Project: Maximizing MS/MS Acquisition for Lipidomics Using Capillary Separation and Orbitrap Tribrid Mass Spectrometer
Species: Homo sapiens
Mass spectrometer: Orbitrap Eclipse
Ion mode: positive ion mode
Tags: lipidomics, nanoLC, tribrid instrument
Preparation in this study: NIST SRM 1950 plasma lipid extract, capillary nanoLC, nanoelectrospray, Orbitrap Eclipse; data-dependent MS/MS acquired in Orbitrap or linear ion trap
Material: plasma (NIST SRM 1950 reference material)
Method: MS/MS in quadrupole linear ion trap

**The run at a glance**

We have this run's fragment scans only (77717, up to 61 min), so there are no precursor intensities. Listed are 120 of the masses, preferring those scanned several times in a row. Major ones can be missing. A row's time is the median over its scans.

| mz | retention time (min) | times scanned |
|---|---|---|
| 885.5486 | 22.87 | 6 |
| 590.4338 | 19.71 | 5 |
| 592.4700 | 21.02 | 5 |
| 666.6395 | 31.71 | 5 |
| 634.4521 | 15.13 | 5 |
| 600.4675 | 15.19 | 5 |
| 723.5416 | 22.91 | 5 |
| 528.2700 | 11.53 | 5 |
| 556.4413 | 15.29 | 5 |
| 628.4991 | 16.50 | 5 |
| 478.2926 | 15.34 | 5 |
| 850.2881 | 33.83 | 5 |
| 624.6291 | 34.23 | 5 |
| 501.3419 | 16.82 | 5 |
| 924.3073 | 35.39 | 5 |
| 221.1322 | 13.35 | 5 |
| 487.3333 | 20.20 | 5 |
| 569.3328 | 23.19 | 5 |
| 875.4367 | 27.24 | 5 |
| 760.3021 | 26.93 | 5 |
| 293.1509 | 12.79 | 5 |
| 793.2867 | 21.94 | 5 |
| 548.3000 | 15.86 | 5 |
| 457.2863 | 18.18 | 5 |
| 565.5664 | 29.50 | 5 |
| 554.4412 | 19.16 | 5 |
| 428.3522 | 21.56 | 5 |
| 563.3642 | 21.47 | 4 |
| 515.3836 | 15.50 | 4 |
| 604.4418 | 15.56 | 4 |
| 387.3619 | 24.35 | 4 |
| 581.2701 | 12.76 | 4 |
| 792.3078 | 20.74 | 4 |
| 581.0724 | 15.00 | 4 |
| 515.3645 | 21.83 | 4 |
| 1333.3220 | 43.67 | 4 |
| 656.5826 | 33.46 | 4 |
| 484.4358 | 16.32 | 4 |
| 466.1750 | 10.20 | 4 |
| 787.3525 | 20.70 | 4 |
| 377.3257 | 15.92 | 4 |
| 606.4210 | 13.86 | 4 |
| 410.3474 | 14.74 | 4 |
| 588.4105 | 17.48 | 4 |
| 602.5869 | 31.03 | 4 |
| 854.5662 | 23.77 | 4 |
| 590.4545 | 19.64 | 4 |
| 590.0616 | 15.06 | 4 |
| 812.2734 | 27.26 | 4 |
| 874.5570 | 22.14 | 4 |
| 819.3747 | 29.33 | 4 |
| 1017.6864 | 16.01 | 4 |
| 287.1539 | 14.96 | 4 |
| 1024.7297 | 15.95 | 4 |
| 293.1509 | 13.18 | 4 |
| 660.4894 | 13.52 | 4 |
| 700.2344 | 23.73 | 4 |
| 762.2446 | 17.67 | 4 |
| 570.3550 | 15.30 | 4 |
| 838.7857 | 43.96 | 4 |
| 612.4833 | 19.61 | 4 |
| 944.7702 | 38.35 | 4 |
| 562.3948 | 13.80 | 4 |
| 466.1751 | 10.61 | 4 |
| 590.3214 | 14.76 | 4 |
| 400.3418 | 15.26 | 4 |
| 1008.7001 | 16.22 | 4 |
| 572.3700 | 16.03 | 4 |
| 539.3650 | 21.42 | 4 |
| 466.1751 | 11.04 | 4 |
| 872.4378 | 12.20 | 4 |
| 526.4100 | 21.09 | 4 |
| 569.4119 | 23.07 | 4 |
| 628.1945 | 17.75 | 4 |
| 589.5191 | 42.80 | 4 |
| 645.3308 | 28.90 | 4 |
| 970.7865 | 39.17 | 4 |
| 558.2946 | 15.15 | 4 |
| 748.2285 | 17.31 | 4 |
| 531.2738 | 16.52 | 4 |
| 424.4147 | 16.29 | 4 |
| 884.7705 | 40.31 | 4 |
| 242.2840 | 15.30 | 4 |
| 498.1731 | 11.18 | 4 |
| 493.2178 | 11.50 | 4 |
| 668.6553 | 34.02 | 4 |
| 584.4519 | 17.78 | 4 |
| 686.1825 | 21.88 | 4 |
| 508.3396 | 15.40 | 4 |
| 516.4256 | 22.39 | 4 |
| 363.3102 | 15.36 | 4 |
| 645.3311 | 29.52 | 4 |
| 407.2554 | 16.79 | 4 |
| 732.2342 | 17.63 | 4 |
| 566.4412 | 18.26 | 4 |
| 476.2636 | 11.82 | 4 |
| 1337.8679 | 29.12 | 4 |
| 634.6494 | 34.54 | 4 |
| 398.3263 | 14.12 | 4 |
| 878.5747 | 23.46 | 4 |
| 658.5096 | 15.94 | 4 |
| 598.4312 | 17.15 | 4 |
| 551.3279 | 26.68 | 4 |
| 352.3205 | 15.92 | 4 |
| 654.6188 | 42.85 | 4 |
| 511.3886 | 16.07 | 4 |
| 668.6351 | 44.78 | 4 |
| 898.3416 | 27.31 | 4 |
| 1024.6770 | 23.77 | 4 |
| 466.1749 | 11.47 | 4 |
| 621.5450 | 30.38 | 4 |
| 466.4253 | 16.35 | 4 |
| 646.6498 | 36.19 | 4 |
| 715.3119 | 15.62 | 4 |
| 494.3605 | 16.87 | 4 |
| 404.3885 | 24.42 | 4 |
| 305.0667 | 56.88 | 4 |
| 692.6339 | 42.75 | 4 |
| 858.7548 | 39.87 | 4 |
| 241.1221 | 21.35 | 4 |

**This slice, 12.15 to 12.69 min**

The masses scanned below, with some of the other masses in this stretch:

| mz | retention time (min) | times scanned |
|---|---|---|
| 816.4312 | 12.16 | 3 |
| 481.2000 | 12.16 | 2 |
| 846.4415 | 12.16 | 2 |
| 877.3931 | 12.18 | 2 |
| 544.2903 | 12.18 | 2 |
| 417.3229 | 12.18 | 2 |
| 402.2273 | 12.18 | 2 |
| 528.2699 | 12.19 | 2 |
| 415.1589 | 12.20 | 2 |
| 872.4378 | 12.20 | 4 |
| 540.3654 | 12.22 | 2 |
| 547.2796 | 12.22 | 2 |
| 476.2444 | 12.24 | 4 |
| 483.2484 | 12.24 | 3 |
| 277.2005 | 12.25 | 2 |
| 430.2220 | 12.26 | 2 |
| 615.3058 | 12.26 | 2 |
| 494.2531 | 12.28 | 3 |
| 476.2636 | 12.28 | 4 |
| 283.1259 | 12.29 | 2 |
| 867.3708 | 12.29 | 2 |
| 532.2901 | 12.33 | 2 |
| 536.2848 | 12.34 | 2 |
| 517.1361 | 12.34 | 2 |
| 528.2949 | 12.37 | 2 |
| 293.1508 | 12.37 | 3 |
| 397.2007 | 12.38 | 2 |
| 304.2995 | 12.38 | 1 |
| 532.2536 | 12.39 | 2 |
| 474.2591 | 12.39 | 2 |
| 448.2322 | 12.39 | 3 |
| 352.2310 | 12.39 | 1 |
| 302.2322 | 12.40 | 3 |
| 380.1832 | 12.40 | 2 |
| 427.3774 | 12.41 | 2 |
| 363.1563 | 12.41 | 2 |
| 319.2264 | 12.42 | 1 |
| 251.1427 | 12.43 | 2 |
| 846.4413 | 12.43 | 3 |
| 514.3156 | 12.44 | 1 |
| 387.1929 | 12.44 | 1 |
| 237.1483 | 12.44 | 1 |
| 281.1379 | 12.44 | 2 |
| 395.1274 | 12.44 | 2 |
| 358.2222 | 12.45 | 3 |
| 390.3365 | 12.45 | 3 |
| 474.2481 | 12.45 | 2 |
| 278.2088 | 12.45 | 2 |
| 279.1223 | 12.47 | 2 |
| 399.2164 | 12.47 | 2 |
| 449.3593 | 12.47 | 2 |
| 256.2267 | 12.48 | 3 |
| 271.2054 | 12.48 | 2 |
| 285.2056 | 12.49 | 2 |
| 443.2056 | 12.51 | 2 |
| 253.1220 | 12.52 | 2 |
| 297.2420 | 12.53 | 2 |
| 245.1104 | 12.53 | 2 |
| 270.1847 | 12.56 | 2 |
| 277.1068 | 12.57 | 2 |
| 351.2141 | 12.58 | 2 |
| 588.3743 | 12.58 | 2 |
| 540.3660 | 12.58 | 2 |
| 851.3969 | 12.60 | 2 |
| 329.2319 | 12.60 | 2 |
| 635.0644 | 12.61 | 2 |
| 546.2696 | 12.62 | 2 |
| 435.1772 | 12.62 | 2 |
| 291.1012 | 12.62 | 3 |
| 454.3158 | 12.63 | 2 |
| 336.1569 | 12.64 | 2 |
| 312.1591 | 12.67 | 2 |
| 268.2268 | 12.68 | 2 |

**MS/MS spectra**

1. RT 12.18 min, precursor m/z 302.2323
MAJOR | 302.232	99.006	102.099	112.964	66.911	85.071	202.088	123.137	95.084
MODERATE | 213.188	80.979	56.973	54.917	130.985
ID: The ion is C16H32NO4+. This scan alone may not settle the call. Much of the strong signal is not assigned to this ion.

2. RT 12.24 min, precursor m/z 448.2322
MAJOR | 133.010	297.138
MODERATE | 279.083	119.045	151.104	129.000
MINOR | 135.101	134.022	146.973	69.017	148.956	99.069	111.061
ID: Tentative composition C24H34NO7+. This scan alone may not settle the call. Much of the strong signal is not assigned to this ion.

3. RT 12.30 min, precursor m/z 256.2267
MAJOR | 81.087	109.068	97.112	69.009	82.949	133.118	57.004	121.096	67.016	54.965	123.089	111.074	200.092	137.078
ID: Tentative composition C15H30NO2+. This scan alone may not settle the call. Much of the strong signal is not assigned to this ion.

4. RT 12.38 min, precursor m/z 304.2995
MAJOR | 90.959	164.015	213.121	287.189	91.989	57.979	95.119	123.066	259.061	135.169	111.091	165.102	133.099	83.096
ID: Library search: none. No formula scored well.

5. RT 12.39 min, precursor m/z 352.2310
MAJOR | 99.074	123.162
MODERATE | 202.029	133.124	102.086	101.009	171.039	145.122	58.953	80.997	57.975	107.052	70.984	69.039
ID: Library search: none. No formula scored well.

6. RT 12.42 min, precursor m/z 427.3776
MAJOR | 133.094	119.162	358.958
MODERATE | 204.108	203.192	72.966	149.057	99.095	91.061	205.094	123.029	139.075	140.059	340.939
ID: Tentative composition C26H51O4+. This scan alone may not settle the call. Much of the strong signal is not assigned to this ion.

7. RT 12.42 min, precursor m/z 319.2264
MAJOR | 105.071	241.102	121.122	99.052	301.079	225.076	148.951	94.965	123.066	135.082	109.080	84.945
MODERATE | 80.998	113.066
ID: Tentative composition C20H31O3+. This scan alone may not settle the call. Much of the strong signal is not assigned to this ion.

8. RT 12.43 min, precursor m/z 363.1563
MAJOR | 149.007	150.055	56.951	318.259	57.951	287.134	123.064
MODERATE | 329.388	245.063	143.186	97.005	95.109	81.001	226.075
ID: Tentative composition C21H24NaO4+. This ion alone may not settle the call. Much of the strong signal is not assigned to this ion.

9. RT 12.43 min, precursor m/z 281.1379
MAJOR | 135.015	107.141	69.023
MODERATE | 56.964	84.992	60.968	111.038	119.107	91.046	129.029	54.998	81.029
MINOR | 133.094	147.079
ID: Tentative composition C15H21O5+. This scan alone may not settle the call. Much of the strong signal is not assigned to this ion.

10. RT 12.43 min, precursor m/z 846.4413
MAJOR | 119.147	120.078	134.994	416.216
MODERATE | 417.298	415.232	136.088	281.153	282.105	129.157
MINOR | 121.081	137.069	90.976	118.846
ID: Tentative composition C48H64NO12+. This ion alone may not settle the call.

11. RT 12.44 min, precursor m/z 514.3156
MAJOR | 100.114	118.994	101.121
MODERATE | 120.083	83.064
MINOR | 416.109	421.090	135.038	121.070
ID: Tentative composition C30H44NO6+. This scan alone may not settle the call. Much of the strong signal is not assigned to this ion.

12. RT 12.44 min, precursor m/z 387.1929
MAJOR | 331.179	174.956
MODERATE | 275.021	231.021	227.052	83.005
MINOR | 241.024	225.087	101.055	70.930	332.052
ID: Tentative composition C21H27N2O5+. This scan alone may not settle the call.

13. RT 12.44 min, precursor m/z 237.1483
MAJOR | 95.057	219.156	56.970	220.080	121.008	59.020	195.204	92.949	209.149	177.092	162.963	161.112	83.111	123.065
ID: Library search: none. No formula scored well.

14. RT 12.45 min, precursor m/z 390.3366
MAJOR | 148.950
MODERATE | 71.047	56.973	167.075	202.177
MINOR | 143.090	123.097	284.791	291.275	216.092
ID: The ion is C25H44NO2+. This scan alone may not settle the call. Much of the strong signal is not assigned to this ion.

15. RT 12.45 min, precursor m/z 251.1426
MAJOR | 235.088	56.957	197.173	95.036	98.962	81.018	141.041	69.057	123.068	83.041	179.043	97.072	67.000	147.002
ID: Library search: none. No formula scored well.

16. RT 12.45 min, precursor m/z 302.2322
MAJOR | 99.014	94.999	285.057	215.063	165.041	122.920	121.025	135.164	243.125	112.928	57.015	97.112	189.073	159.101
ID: Tentative composition C16H32NO4+. This scan alone may not settle the call. Much of the strong signal is not assigned to this ion.

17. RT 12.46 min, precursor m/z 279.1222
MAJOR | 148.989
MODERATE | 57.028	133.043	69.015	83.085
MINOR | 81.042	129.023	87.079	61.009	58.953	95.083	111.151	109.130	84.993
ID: Tentative composition C15H19O5+. This scan alone may not settle the call. Much of the strong signal is not assigned to this ion.

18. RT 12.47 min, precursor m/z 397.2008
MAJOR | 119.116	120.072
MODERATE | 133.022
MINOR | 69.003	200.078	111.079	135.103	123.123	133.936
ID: The ion is C24H29O5+. This scan alone may not settle the call. Much of the strong signal is not assigned to this ion.

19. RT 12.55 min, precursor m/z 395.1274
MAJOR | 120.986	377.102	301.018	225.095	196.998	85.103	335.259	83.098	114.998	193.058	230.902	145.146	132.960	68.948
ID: The ion is C26H19O4+. This scan alone may not settle the call.

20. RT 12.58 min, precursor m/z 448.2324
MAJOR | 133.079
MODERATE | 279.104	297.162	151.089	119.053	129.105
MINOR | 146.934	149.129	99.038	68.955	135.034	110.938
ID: Tentative composition C24H34NO7+. This scan alone may not settle the call. Much of the strong signal is not assigned to this ion.

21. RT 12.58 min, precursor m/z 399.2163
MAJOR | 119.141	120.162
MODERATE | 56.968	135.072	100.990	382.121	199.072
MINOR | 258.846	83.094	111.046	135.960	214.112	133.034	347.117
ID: Tentative composition C24H31O5+. This scan alone may not settle the call. Much of the strong signal is not assigned to this ion.

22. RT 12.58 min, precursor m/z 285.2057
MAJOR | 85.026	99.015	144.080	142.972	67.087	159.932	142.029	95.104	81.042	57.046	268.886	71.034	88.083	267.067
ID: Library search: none. No formula scored well.

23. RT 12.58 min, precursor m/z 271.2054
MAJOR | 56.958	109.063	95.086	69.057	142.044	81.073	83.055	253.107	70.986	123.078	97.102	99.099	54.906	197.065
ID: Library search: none. No formula scored well.

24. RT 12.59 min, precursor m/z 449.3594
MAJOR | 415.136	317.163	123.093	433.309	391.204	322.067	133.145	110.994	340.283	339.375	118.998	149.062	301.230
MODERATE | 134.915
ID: Tentative composition C26H50NaO4+. This ion alone may not settle the call. Much of the strong signal is not assigned to this ion.

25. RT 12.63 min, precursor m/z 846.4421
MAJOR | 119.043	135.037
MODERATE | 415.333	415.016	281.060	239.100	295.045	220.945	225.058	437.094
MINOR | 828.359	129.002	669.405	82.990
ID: Tentative composition C48H64NO12+. This ion alone may not settle the call. Much of the strong signal is not assigned to this ion.

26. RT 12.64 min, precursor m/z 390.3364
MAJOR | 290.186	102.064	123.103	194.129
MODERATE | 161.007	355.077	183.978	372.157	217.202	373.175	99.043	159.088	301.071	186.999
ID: Tentative composition C25H44NO2+. This scan alone may not settle the call.

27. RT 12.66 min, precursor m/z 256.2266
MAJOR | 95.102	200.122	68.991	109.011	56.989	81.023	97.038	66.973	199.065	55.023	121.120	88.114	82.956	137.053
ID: Tentative composition C15H30NO2+. This scan alone may not settle the call.

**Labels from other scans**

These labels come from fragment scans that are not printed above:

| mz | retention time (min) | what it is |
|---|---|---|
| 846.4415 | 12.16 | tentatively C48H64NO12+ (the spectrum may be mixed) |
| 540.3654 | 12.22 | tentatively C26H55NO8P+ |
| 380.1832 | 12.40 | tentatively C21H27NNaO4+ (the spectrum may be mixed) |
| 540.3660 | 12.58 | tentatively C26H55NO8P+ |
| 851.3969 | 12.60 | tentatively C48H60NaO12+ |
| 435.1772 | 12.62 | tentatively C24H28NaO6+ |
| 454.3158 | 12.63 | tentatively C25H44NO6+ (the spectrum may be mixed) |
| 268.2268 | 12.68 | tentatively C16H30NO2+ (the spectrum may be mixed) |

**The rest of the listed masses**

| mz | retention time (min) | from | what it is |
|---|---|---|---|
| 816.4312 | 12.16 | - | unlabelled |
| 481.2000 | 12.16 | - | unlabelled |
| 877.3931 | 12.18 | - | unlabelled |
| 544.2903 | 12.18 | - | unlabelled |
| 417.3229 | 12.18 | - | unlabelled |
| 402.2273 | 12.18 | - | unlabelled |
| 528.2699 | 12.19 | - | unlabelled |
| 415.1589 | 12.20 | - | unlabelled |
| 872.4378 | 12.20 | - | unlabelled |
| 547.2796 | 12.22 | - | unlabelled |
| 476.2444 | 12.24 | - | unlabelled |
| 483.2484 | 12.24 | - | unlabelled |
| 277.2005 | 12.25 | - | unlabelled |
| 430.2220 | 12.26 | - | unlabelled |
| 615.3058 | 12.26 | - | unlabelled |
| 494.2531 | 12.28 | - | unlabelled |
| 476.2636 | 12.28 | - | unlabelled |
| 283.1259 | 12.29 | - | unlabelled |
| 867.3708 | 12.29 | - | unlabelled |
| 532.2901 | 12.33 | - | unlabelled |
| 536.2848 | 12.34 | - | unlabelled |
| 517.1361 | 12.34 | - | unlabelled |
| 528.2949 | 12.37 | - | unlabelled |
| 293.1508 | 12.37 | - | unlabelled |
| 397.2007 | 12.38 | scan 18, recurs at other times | probably C24H29O5+ (the spectrum may be mixed) (perhaps background, or a peak's tail) |
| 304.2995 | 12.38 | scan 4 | unlabelled |
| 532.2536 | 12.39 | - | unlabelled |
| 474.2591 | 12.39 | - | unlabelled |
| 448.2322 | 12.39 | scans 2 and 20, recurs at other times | tentatively C24H34NO7+ (the spectrum may be mixed) (perhaps background, or a peak's tail) |
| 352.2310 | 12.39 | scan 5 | unlabelled |
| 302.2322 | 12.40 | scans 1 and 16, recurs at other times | probably C16H32NO4+ (the spectrum may be mixed) (perhaps background, or a peak's tail) |
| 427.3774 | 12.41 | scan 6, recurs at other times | tentatively C26H51O4+ (the spectrum may be mixed) (perhaps background, or a peak's tail) |
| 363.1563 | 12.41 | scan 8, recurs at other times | tentatively C21H24NaO4+ (the spectrum may be mixed) (perhaps background, or a peak's tail) |
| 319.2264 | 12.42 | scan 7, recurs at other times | tentatively C20H31O3+ (the spectrum may be mixed) (perhaps background, or a peak's tail) |
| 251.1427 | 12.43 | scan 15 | unlabelled |
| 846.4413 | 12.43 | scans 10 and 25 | tentatively C48H64NO12+ |
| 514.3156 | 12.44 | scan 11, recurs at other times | tentatively C30H44NO6+ (the spectrum may be mixed) (perhaps background, or a peak's tail) |
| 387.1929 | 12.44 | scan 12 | tentatively C21H27N2O5+ |
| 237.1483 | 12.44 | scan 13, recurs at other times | unlabelled (perhaps background, or a peak's tail) |
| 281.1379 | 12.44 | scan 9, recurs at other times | tentatively C15H21O5+ (the spectrum may be mixed) (perhaps background, or a peak's tail) |
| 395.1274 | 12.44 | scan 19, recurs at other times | probably C26H19O4+ (perhaps background, or a peak's tail) |
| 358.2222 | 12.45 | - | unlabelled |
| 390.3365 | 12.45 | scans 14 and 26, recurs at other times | probably C25H44NO2+ (the spectrum may be mixed) (perhaps background, or a peak's tail) |
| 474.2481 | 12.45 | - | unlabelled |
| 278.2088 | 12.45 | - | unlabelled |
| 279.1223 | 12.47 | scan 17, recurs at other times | tentatively C15H19O5+ (the spectrum may be mixed) (perhaps background, or a peak's tail) |
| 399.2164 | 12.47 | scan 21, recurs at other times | tentatively C24H31O5+ (the spectrum may be mixed) (perhaps background, or a peak's tail) |
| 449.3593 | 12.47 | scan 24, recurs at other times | tentatively C26H50NaO4+ (the spectrum may be mixed) (perhaps background, or a peak's tail) |
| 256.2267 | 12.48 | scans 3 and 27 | tentatively C15H30NO2+ (the spectrum may be mixed) |
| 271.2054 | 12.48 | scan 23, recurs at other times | unlabelled (perhaps background, or a peak's tail) |
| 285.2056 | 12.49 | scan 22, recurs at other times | unlabelled (perhaps background, or a peak's tail) |
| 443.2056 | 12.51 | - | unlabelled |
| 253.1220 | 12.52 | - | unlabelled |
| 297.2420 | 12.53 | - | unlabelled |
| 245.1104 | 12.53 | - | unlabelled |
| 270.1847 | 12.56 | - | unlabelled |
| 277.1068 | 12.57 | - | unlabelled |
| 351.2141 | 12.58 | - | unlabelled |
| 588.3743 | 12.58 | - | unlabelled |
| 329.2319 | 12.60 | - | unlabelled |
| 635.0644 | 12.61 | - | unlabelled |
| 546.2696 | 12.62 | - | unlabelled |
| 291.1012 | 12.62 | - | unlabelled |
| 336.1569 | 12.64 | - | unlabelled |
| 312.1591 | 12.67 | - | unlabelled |